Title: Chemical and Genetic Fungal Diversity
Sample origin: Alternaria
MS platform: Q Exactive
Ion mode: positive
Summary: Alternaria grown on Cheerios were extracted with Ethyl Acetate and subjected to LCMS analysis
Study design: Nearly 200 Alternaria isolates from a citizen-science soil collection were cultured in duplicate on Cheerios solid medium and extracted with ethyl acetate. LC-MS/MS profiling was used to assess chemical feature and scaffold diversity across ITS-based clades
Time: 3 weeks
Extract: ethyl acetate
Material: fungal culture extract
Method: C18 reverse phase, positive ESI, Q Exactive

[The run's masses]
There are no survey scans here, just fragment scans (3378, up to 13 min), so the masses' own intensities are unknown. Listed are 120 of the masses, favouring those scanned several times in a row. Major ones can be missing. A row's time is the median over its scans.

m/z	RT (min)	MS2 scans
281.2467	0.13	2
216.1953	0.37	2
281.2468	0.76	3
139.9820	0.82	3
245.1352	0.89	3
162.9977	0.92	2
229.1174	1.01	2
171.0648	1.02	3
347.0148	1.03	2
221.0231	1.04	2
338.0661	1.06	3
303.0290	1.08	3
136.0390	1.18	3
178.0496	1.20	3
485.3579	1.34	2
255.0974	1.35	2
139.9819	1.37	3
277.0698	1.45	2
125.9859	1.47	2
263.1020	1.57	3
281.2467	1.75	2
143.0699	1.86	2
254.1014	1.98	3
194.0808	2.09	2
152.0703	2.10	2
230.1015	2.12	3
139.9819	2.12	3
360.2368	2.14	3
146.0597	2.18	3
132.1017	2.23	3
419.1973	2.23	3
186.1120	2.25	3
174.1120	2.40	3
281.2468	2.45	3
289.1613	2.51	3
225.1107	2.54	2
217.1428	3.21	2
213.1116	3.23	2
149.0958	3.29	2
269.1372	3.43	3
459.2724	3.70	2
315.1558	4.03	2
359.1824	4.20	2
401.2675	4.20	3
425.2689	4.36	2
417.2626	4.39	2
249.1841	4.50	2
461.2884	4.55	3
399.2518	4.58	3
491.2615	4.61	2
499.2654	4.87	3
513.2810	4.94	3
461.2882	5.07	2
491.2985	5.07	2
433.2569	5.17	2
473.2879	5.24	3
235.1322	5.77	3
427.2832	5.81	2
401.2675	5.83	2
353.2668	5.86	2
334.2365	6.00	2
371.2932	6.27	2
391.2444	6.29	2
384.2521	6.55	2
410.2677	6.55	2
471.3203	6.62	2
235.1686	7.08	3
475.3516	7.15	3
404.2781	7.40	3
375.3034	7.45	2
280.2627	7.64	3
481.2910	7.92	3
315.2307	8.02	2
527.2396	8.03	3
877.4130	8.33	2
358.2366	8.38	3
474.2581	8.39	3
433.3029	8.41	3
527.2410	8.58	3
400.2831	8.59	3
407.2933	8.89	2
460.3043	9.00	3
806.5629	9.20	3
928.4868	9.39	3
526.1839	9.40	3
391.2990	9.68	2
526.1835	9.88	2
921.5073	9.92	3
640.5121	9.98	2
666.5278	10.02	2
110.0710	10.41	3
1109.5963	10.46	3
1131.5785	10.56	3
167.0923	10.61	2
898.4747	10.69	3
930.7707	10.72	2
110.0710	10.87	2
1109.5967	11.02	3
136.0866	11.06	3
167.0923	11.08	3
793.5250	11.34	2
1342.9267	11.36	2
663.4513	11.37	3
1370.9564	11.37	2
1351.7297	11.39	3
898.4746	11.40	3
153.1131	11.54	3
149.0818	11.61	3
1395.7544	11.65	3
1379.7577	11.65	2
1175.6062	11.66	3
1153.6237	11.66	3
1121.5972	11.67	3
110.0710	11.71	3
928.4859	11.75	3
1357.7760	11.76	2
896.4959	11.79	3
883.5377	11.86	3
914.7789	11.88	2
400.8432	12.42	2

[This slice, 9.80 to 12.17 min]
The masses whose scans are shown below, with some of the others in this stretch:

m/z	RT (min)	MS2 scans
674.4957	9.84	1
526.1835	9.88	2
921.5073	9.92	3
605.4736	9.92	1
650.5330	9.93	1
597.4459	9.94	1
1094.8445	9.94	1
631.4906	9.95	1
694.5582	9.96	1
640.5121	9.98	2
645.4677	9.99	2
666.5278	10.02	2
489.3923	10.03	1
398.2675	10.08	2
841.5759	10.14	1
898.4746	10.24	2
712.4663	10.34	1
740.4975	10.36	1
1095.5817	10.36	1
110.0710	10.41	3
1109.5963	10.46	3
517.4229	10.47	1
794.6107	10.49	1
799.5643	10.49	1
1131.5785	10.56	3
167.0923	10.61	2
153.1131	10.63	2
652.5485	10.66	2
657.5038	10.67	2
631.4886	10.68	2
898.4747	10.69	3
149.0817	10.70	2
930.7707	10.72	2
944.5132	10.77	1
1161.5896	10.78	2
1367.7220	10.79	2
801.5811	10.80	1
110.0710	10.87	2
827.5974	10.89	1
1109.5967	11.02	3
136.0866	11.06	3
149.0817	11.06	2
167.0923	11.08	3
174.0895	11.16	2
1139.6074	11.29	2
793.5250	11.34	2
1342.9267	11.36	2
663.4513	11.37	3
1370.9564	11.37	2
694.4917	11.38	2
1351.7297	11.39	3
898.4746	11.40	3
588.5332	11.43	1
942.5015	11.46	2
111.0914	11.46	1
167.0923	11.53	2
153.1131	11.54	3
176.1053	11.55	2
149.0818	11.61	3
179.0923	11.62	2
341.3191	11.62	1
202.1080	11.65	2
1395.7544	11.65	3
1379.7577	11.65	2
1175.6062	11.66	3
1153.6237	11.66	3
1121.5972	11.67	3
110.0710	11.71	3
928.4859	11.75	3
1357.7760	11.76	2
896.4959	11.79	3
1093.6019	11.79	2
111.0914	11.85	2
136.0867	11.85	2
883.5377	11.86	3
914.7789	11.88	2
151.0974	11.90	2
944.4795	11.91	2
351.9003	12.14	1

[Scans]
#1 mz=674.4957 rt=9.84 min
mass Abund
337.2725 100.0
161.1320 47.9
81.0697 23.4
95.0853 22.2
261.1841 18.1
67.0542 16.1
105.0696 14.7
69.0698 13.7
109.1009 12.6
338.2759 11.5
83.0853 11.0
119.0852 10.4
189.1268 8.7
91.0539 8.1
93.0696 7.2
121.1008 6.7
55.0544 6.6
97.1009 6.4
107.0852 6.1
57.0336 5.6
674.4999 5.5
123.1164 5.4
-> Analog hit: DG 36:7 | [M+NH4]+ | delta +46.0055 | +CH2O2. Ion C40H68NO7+, neutral C40H64O7. The formula is firmer than the structure.
Assigned peaks:
  55.0544 C4H7+
  57.0336 C3H5O+
  67.0542 C5H7+
  69.0698 C5H9+
  81.0697 C6H9+
  83.0853 C6H11+
  91.0539 C7H7+
  93.0696 C7H9+
  95.0853 C7H11+
  97.1009 C7H13+
  105.0696 C8H9+
  107.0852 C8H11+
  109.1009 C8H13+
  119.0852 C9H11+
  123.1164 C9H15+
  161.1320 C12H17+
  261.1841 C17H25O2+
  337.2725 C21H37O3+
  674.4999 C40H68NO7+ precursor

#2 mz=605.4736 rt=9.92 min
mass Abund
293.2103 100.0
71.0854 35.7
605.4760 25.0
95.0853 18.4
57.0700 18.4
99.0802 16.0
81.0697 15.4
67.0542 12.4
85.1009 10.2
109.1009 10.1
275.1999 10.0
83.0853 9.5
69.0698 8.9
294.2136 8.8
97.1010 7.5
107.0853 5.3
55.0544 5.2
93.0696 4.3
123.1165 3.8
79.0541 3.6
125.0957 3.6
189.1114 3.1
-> Ion formula probably C37H65O6+. Estimated probability 0.85.
Assigned peaks:
  55.0544 C4H7+
  57.0700 C4H9+
  67.0542 C5H7+
  69.0698 C5H9+
  71.0854 C5H11+
  81.0697 C6H9+
  83.0853 C6H11+
  85.1009 C6H13+
  93.0696 C7H9+
  95.0853 C7H11+
  97.1010 C7H13+
  99.0802 C6H11O+
  107.0853 C8H11+
  109.1009 C8H13+
  275.1999 C18H27O2+
  293.2103 C18H29O3+
  605.4760 C37H65O6+ precursor

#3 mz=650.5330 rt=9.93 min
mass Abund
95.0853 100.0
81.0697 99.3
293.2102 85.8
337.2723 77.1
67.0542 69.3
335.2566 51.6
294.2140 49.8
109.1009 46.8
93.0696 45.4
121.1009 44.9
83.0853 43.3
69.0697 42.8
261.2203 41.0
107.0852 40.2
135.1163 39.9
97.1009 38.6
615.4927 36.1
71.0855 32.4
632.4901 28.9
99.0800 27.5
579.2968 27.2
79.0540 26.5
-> Ion formula probably C39H72NO6+.
Assigned peaks:
  67.0542 C5H7+
  69.0697 C5H9+
  71.0855 C5H11+
  79.0540 C6H7+
  81.0697 C6H9+
  83.0853 C6H11+
  93.0696 C7H9+
  95.0853 C7H11+
  97.1009 C7H13+
  99.0800 C6H11O+
  107.0852 C8H11+
  109.1009 C8H13+
  135.1163 C10H15+
  261.2203 C18H29O+
  293.2102 C18H29O3+
  335.2566 C21H35O3+
  337.2723 C21H37O3+

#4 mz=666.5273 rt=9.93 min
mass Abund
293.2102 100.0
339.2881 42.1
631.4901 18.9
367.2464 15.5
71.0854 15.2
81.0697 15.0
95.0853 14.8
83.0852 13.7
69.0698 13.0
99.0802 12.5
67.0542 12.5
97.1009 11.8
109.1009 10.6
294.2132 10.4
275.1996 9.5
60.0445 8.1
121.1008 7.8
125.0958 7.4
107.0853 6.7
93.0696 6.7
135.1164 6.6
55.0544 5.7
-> Ion formula probably C39H72NO7+.
Assigned peaks:
  55.0544 C4H7+
  67.0542 C5H7+
  69.0698 C5H9+
  71.0854 C5H11+
  81.0697 C6H9+
  83.0852 C6H11+
  93.0696 C7H9+
  95.0853 C7H11+
  97.1009 C7H13+
  99.0802 C6H11O+
  107.0853 C8H11+
  109.1009 C8H13+
  125.0958 C8H13O+
  135.1164 C10H15+
  275.1996 C18H27O2+
  293.2102 C18H29O3+
  339.2881 C21H39O3+
  367.2464 C21H35O5+
  631.4901 C39H67O6+ loss of H2O + NH3

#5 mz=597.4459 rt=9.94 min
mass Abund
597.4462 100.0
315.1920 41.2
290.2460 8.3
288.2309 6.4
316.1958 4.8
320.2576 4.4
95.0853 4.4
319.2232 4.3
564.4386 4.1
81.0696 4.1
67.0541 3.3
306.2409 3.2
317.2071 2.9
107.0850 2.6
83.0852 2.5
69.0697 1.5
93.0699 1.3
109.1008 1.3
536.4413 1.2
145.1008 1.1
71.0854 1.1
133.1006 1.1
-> Ion formula probably C36H62NaO5+. A better scan would help confirm this. Estimated probability 0.63.
Assigned peaks:
  67.0541 C5H7+
  81.0696 C6H9+
  83.0852 C6H11+
  95.0853 C7H11+
  107.0850 C8H11+
  315.1920 C18H28NaO3+
  317.2071 C18H30NaO3+
  319.2232 C18H32NaO3+
  597.4462 C36H62NaO5+ precursor

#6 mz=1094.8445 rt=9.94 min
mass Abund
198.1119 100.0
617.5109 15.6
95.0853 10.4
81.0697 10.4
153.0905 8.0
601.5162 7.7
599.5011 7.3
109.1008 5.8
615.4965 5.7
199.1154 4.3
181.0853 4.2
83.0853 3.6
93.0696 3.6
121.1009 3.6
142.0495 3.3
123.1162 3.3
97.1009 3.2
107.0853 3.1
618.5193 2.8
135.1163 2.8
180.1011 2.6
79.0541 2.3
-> Fragments with one fitting formula: 109.1008 C8H13+, 95.0853 C7H11+, 81.0697 C6H9+.

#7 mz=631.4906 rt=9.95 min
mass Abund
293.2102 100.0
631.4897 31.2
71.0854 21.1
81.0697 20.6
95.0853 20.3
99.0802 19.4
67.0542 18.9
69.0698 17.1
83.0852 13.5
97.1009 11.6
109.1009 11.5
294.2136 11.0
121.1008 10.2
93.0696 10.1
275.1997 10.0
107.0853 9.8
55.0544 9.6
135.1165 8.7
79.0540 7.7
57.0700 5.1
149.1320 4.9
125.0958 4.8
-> Ion formula probably C39H67O6+.
Assigned peaks:
  55.0544 C4H7+
  57.0700 C4H9+
  67.0542 C5H7+
  69.0698 C5H9+
  71.0854 C5H11+
  79.0540 C6H7+
  81.0697 C6H9+
  83.0852 C6H11+
  93.0696 C7H9+
  95.0853 C7H11+
  97.1009 C7H13+
  99.0802 C6H11O+
  107.0853 C8H11+
  109.1009 C8H13+
  125.0958 C8H13O+
  135.1165 C10H15+
  149.1320 C11H17+
  275.1997 C18H27O2+
  293.2102 C18H29O3+
  631.4897 C39H67O6+ precursor

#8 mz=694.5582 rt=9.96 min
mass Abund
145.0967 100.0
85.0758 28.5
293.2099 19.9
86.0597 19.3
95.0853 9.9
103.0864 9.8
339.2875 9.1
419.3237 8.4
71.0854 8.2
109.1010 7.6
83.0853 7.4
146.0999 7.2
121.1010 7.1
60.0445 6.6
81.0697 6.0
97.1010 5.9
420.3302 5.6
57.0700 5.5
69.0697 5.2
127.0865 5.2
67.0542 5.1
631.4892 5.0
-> Fragments with one fitting formula: 145.0967 C6H13N2O2+, 127.0865 C6H11N2O+, 109.1010 C8H13+, 103.0864 C4H11N2O+, 97.1010 C7H13+, 95.0853 C7H11+, 86.0597 C4H8NO+, 85.0758 C4H9N2+, 83.0853 C6H11+, 81.0697 C6H9+, 71.0854 C5H11+, 69.0697 C5H9+, 67.0542 C5H7+, 60.0445 C2H6NO+, 57.0700 C4H9+.

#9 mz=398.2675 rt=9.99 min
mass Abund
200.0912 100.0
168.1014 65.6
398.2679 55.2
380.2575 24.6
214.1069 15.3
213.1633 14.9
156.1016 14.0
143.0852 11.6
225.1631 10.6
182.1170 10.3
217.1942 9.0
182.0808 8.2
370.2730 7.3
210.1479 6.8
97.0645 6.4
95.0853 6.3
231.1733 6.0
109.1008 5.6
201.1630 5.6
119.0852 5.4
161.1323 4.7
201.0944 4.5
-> Ion formula probably C25H36NO3+. Estimated probability 0.59.
Structure candidates, most likely first:
  CC1CC(C)C2C(C=CC(C3(C)OC3C)C2C(=O)C2=C(O)C(C(C)C)N(C)C2=O)C1 as [M+H-H2O]+ 0.14
  CC=C(C)C1C(C)=CC2C=CCC(C)C2C1C(O)=C1C(=O)C(C(C)C)N(C)C1=O as [M+H]+ (in silico) 0.04
  other 0.82
Assigned peaks:
  95.0853 C7H11+
  97.0645 C6H9O+
  109.1008 C8H13+
  119.0852 C9H11+
  143.0852 C11H11+
  156.1016 C8H14NO2+
  161.1323 C12H17+
  168.1014 C9H14NO2+
  182.0808 C9H12NO3+
  182.1170 C10H16NO2+
  201.1630 C15H21+
  210.1479 C12H20NO2+
  213.1633 C16H21+
  217.1942 C16H25+
  225.1631 C17H21+
  231.1733 C16H23O+
  370.2730 C24H36NO2+ loss of CO
  380.2575 C25H34NO2+ loss of H2O
  398.2679 C25H36NO3+ precursor

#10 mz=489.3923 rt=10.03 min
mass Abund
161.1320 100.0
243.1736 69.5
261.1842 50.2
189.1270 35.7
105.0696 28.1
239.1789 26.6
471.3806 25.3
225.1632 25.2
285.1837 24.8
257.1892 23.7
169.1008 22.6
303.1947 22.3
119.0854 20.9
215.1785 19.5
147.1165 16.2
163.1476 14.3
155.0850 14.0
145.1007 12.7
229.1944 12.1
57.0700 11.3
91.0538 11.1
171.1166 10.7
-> Ion formula probably C31H53O4+. Estimated probability 0.82.
Assigned peaks:
  57.0700 C4H9+
  91.0538 C7H7+
  105.0696 C8H9+
  119.0854 C9H11+
  145.1007 C11H13+
  147.1165 C11H15+
  155.0850 C12H11+
  161.1320 C12H17+
  163.1476 C12H19+
  169.1008 C13H13+
  171.1166 C13H15+
  189.1270 C13H17O+
  215.1785 C16H23+
  225.1632 C17H21+
  229.1944 C17H25+
  239.1789 C18H23+
  243.1736 C17H23O+
  257.1892 C18H25O+
  261.1842 C17H25O2+
  303.1947 C19H27O3+
  471.3806 C31H51O3+ loss of H2O

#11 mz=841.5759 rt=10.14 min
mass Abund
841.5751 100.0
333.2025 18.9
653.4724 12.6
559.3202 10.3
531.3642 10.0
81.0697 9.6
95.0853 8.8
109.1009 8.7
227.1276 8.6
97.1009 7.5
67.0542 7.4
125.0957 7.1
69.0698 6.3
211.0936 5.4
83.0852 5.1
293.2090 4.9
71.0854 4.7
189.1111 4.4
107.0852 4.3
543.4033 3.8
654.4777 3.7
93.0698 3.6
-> Fragments with one fitting formula: 125.0957 C8H13O+, 109.1009 C8H13+, 107.0852 C8H11+, 97.1009 C7H13+, 95.0853 C7H11+, 93.0698 C7H9+, 83.0852 C6H11+, 81.0697 C6H9+, 71.0854 C5H11+, 69.0698 C5H9+, 67.0542 C5H7+.

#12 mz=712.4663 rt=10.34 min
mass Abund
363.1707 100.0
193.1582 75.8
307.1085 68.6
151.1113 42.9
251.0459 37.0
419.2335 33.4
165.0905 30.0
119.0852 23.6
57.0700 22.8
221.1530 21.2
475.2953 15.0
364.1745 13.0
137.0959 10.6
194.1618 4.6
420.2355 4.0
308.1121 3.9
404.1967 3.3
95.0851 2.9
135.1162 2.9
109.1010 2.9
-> Fragments with one fitting formula: 151.1113 C10H15O+, 137.0959 C9H13O+, 119.0852 C9H11+, 57.0700 C4H9+.

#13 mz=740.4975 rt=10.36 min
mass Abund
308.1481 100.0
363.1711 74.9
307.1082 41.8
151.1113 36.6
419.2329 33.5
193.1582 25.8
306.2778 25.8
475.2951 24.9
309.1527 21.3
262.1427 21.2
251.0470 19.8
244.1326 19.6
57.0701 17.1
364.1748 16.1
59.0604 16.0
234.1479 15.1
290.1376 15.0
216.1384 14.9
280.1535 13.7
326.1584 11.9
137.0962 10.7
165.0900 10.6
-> Fragments with one fitting formula: 151.1113 C10H15O+, 137.0962 C9H13O+, 59.0604 C2H7N2+, 57.0701 C4H9+.

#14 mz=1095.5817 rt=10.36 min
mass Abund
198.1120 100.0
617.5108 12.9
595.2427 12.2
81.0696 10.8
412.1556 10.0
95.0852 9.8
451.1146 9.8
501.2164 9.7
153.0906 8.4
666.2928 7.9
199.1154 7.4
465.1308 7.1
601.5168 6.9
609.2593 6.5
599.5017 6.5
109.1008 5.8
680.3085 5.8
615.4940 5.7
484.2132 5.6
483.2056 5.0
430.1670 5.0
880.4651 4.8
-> Fragments with one fitting formula: 109.1008 C8H13+, 95.0852 C7H11+, 81.0696 C6H9+.

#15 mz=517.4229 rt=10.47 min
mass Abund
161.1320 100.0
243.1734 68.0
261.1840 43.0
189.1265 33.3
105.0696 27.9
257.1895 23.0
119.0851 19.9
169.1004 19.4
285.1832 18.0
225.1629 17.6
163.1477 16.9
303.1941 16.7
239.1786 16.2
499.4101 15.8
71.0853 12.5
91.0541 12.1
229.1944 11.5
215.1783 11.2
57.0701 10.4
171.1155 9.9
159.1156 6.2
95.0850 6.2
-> Ion formula probably C33H57O4+. Estimated probability 0.79.
Assigned peaks:
  57.0701 C4H9+
  71.0853 C5H11+
  91.0541 C7H7+
  95.0850 C7H11+
  105.0696 C8H9+
  119.0851 C9H11+
  159.1156 C12H15+
  161.1320 C12H17+
  163.1477 C12H19+
  169.1004 C13H13+
  171.1155 C13H15+
  189.1265 C13H17O+
  215.1783 C16H23+
  225.1629 C17H21+
  229.1944 C17H25+
  239.1786 C18H23+
  243.1734 C17H23O+
  257.1895 C18H25O+
  261.1840 C17H25O2+
  303.1941 C19H27O3+

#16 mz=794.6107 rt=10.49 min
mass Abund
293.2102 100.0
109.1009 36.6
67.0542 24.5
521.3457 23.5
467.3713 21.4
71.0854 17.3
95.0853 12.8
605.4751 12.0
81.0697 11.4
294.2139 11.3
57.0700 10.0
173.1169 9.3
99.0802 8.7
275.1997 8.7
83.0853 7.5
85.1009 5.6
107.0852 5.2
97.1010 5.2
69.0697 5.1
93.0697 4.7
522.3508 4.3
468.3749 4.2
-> Fragments with one fitting formula: 173.1169 C9H17O3+, 109.1009 C8H13+, 107.0852 C8H11+, 99.0802 C6H11O+, 97.1010 C7H13+, 95.0853 C7H11+, 85.1009 C6H13+, 83.0853 C6H11+, 81.0697 C6H9+, 71.0854 C5H11+, 69.0697 C5H9+, 67.0542 C5H7+, 57.0700 C4H9+.

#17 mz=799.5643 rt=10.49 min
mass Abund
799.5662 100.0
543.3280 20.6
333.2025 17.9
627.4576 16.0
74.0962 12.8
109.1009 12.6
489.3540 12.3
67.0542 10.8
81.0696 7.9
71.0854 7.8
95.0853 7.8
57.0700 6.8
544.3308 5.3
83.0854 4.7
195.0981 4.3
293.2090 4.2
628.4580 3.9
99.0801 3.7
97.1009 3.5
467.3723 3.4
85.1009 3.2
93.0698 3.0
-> Fragments with one fitting formula: 109.1009 C8H13+, 99.0801 C6H11O+, 97.1009 C7H13+, 95.0853 C7H11+, 93.0698 C7H9+, 85.1009 C6H13+, 83.0854 C6H11+, 81.0696 C6H9+, 74.0962 C4H12N+, 71.0854 C5H11+, 67.0542 C5H7+, 57.0700 C4H9+.

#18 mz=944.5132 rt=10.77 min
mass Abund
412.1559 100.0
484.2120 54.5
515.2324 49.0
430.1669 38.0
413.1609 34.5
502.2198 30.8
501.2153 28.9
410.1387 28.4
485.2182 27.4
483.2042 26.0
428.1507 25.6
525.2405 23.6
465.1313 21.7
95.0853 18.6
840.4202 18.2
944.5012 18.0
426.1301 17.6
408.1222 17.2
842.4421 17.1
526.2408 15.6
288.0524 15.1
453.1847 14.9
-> Fragments with one fitting formula: 95.0853 C7H11+.

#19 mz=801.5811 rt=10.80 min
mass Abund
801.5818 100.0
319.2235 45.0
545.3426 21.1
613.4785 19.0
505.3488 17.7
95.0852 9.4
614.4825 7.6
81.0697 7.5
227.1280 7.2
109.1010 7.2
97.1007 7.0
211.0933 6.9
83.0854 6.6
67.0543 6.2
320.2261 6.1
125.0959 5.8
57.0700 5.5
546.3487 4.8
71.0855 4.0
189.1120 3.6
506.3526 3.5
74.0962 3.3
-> Ion formula probably C46H82NaO9+.
Assigned peaks:
  57.0700 C4H9+
  67.0543 C5H7+
  71.0855 C5H11+
  81.0697 C6H9+
  83.0854 C6H11+
  95.0852 C7H11+
  97.1007 C7H13+
  109.1010 C8H13+
  125.0959 C8H13O+
  189.1120 C9H17O4+
  211.0933 C9H16NaO4+
  227.1280 C12H19O4+
  319.2235 C18H32NaO3+
  505.3488 C28H50NaO6+
  545.3426 C30H50NaO7+
  613.4785 C37H66NaO5+
  801.5818 C46H82NaO9+ precursor

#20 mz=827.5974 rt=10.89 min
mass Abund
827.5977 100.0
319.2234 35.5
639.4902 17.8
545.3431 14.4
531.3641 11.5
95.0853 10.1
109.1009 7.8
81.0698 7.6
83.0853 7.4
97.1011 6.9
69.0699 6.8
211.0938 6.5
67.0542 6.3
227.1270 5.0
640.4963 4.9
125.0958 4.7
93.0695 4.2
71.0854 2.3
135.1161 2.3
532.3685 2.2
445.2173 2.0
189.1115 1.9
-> Fragments with one fitting formula: 135.1161 C10H15+, 125.0958 C8H13O+, 109.1009 C8H13+, 97.1011 C7H13+, 95.0853 C7H11+, 93.0695 C7H9+, 83.0853 C6H11+, 81.0698 C6H9+, 71.0854 C5H11+, 69.0699 C5H9+, 67.0542 C5H7+.

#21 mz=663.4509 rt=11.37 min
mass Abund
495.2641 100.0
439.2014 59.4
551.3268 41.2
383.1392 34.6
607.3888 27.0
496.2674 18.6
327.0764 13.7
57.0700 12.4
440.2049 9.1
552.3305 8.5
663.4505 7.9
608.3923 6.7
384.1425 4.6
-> Putatively Tris(2,4-di-tert-butylphenyl)phosphate (C42H63O4P, [M+H]+): CC(C)(C)c1ccc(OP(=O)(Oc2ccc(C(C)(C)C)cc2C(C)(C)C)Oc2ccc(C(C)(C)C)cc2C(C)(C)C)c(C(C)(C)C)c1.
Assigned peaks:
  327.0764 C18H16O4P+
  383.1392 C22H24O4P+
  439.2014 C26H32O4P+
  495.2641 C30H40O4P+
  551.3268 C34H48O4P+
  607.3888 C38H56O4P+ loss of C4H8
  663.4505 C42H64O4P+ precursor

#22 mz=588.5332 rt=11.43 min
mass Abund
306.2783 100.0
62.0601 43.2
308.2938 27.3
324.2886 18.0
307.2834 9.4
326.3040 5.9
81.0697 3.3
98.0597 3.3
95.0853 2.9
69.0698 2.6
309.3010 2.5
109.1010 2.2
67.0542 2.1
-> Likely formula C38H69NO3 ([M+H]+, ion C38H70NO3+). Estimated probability 0.92.
Structure candidates for C38H69NO3 [M+H]+, most likely first:
  CCCCCC=CCC=CCCCCCCCC(=O)NCCOC(=O)CCCCCCCC=CCCCCCCCC (in silico) 0.19
  other 0.81
Assigned peaks:
  62.0601 C2H8NO+
  306.2783 C20H36NO+
  308.2938 C20H38NO+
  324.2886 C20H38NO2+
  326.3040 C20H40NO2+

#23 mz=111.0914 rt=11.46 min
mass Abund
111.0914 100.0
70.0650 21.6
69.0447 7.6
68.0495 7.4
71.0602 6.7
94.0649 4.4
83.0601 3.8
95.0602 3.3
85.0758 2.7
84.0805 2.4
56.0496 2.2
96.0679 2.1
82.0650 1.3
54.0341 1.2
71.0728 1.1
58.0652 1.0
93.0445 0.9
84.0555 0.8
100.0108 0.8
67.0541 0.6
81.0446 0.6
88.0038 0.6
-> Ion formula C6H11N2+; adduct and structure open. Estimated probability 1.00.
Assigned peaks:
  54.0341 C3H4N+ loss of C3H7N
  56.0496 C3H6N+ loss of C3H5N
  58.0652 C3H8N+ loss of C3H3N
  68.0495 C4H6N+ loss of C2H5N
  69.0447 C3H5N2+ loss of C3H6
  70.0650 C4H8N+ loss of C2H3N
  71.0602 C3H7N2+ loss of C3H4
  82.0650 C5H8N+ loss of CH3N
  83.0601 C4H7N2+ loss of C2H4
  84.0805 C5H10N+ loss of HCN
  85.0758 C4H9N2+ loss of C2H2
  94.0649 C6H8N+ loss of NH3
  95.0602 C5H7N2+ loss of CH4
  111.0914 C6H11N2+ precursor

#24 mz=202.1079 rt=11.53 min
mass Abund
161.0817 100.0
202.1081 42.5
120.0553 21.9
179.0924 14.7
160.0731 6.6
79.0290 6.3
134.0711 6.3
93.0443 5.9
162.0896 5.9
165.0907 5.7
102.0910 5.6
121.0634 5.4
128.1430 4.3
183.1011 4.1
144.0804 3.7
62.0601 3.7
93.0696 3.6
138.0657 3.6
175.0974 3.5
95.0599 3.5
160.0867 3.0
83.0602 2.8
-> Ion formula C10H12N5+; adduct and structure open. Estimated probability 0.99.
Assigned peaks:
  79.0290 C4H3N2+
  93.0443 C5H5N2+
  120.0553 C6H6N3+ loss of C4H6N2
  134.0711 C7H8N3+ loss of C3H4N2
  161.0817 C8H9N4+ loss of C2H3N
  202.1081 C10H12N5+ precursor

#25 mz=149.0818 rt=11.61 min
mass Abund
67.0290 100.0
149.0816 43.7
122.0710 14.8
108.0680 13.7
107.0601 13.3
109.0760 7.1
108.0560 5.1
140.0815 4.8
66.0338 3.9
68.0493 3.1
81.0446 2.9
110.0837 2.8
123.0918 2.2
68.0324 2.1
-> Ion formula C7H9N4+; adduct and structure open. Estimated probability 1.00.
Assigned peaks:
  67.0290 C3H3N2+ loss of C4H6N2
  107.0601 C6H7N2+ loss of CH2N2
  108.0560 C5H6N3+ loss of C2H3N
  108.0680 C6H8N2+•
  109.0760 C6H9N2+ loss of CN2
  122.0710 C6H8N3+ loss of HCN
  149.0816 C7H9N4+ precursor

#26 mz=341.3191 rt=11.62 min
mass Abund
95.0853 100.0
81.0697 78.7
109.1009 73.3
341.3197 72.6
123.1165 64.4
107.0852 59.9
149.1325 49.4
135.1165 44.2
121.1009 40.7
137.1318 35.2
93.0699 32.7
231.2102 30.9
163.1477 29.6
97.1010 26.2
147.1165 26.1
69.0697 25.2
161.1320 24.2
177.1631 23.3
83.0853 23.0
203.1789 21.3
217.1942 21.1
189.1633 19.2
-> Ion formula C25H41+; adduct and structure open. Estimated probability 1.00.
Assigned peaks:
  69.0697 C5H9+
  81.0697 C6H9+
  83.0853 C6H11+
  93.0699 C7H9+
  95.0853 C7H11+
  97.1010 C7H13+
  107.0852 C8H11+
  109.1009 C8H13+
  123.1165 C9H15+
  135.1165 C10H15+
  137.1318 C10H17+
  147.1165 C11H15+
  149.1325 C11H17+
  161.1320 C12H17+
  163.1477 C12H19+
  177.1631 C13H21+
  189.1633 C14H21+
  203.1789 C15H23+
  217.1942 C16H25+
  231.2102 C17H27+
  341.3197 C25H41+ precursor

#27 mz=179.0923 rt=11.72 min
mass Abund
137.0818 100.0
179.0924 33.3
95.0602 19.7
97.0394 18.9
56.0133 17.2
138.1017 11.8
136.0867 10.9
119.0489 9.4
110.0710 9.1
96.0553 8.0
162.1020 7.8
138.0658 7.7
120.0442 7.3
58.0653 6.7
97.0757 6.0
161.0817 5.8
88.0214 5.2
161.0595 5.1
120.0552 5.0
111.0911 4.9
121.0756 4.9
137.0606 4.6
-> Ion formula C8H11N4O+; adduct and structure open. Estimated probability 0.97.
Assigned peaks:
  56.0133 C2H2NO+
  58.0653 C3H8N+
  95.0602 C5H7N2+ loss of C3H4N2O
  96.0553 C4H6N3+ loss of C4H5NO
  97.0394 C4H5N2O+ loss of C4H6N2
  97.0757 C5H9N2+ loss of C3H2N2O
  110.0710 C5H8N3+ loss of C3H3NO
  111.0911 C6H11N2+ loss of C2N2O
  120.0442 C7H6NO+ loss of CH5N3
  120.0552 C6H6N3+ loss of C2H5NO
  121.0756 C7H9N2+ loss of CH2N2O
  136.0867 C7H10N3+ loss of HNCO
  137.0818 C6H9N4+ loss of C2H2O
  138.0658 C6H8N3O+ loss of C2H3N
  161.0817 C8H9N4+ loss of H2O
  179.0924 C8H11N4O+ precursor

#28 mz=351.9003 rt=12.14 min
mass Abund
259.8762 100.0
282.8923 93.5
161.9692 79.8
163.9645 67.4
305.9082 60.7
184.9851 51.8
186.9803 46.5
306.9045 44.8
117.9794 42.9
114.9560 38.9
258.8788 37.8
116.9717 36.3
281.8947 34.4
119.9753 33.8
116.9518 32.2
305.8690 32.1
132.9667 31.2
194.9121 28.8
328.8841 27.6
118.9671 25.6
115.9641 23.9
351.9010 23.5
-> Reads as inorganic or metal-containing ion. Estimated probability 0.80.

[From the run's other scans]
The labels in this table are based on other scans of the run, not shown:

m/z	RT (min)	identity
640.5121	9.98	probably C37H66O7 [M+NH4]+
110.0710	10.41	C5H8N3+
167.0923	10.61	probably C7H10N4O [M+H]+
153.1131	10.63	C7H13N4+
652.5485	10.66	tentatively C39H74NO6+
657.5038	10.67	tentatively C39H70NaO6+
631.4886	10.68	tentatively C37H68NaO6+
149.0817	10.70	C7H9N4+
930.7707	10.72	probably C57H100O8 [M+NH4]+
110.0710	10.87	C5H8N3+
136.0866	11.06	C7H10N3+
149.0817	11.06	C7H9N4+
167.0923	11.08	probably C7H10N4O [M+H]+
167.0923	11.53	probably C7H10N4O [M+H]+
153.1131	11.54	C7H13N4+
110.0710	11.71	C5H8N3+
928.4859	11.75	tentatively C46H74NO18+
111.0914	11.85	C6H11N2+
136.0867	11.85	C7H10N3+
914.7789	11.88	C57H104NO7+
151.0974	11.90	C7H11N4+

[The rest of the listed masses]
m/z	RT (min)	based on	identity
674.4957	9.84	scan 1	probably C40H64O7 [M+NH4]+
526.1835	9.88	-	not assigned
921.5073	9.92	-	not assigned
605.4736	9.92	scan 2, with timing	probably [M+H-H2O]+ of the molecule that gives 640.5121 (C37H66O7)
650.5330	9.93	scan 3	tentatively C39H72NO6+
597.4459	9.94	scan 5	tentatively C36H62NaO5+
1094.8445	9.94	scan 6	not assigned
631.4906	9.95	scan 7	tentatively C39H67O6+
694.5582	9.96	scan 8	not assigned
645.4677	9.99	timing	probably [M+Na]+ of the molecule that gives 640.5121 (C37H66O7)
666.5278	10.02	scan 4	tentatively C39H72NO7+
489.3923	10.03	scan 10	tentatively C31H53O4+
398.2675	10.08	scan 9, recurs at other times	tentatively C25H36NO3+ (perhaps background, or a peak's tail)
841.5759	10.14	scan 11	not assigned
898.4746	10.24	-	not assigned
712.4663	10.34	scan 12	not assigned
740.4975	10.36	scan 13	not assigned
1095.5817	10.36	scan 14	not assigned
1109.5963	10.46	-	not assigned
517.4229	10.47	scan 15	tentatively C33H57O4+
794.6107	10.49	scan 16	not assigned
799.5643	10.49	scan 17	not assigned
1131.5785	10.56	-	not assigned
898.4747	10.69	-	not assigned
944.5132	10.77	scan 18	not assigned
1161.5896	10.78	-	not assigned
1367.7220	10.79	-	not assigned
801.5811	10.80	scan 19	tentatively C46H82NaO9+
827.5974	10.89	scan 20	not assigned
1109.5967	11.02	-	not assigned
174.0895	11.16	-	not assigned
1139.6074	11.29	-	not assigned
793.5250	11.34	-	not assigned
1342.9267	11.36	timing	probably [2M+NH4]+ of the molecule that gives 663.4513 (putatively Tris(2,4-di-tert-butylphenyl)phosphate), usually a lab contaminant
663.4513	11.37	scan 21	putatively Tris(2,4-di-tert-butylphenyl)phosphate, C42H63O4P [M+H]+, usually a lab contaminant
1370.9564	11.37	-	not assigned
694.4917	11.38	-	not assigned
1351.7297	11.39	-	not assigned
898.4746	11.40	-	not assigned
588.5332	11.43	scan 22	probably C38H69NO3 [M+H]+
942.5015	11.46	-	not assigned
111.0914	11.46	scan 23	C6H11N2+
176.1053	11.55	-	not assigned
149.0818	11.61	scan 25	C7H9N4+
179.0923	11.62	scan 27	C8H11N4O+
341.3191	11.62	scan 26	C25H41+
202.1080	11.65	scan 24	C10H12N5+
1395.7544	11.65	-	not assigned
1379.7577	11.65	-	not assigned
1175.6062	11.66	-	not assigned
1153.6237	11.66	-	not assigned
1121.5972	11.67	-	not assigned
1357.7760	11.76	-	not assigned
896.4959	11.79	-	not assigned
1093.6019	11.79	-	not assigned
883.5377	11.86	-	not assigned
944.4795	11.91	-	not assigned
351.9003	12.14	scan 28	probably an inorganic or metal-containing ion

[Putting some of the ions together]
- At 9.98 min, 3 masses probably come from one molecule, C37H66O7: 640.5121 [M+NH4]+, 645.4677 [M+Na]+ and 605.4736 [M+H-H2O]+.
- At 11.37 min, 2 masses probably come from one molecule, putatively Tris(2,4-di-tert-butylphenyl)phosphate (C42H63O4P), usually a lab contaminant: 663.4513 [M+H]+ and 1342.9267 [2M+NH4]+.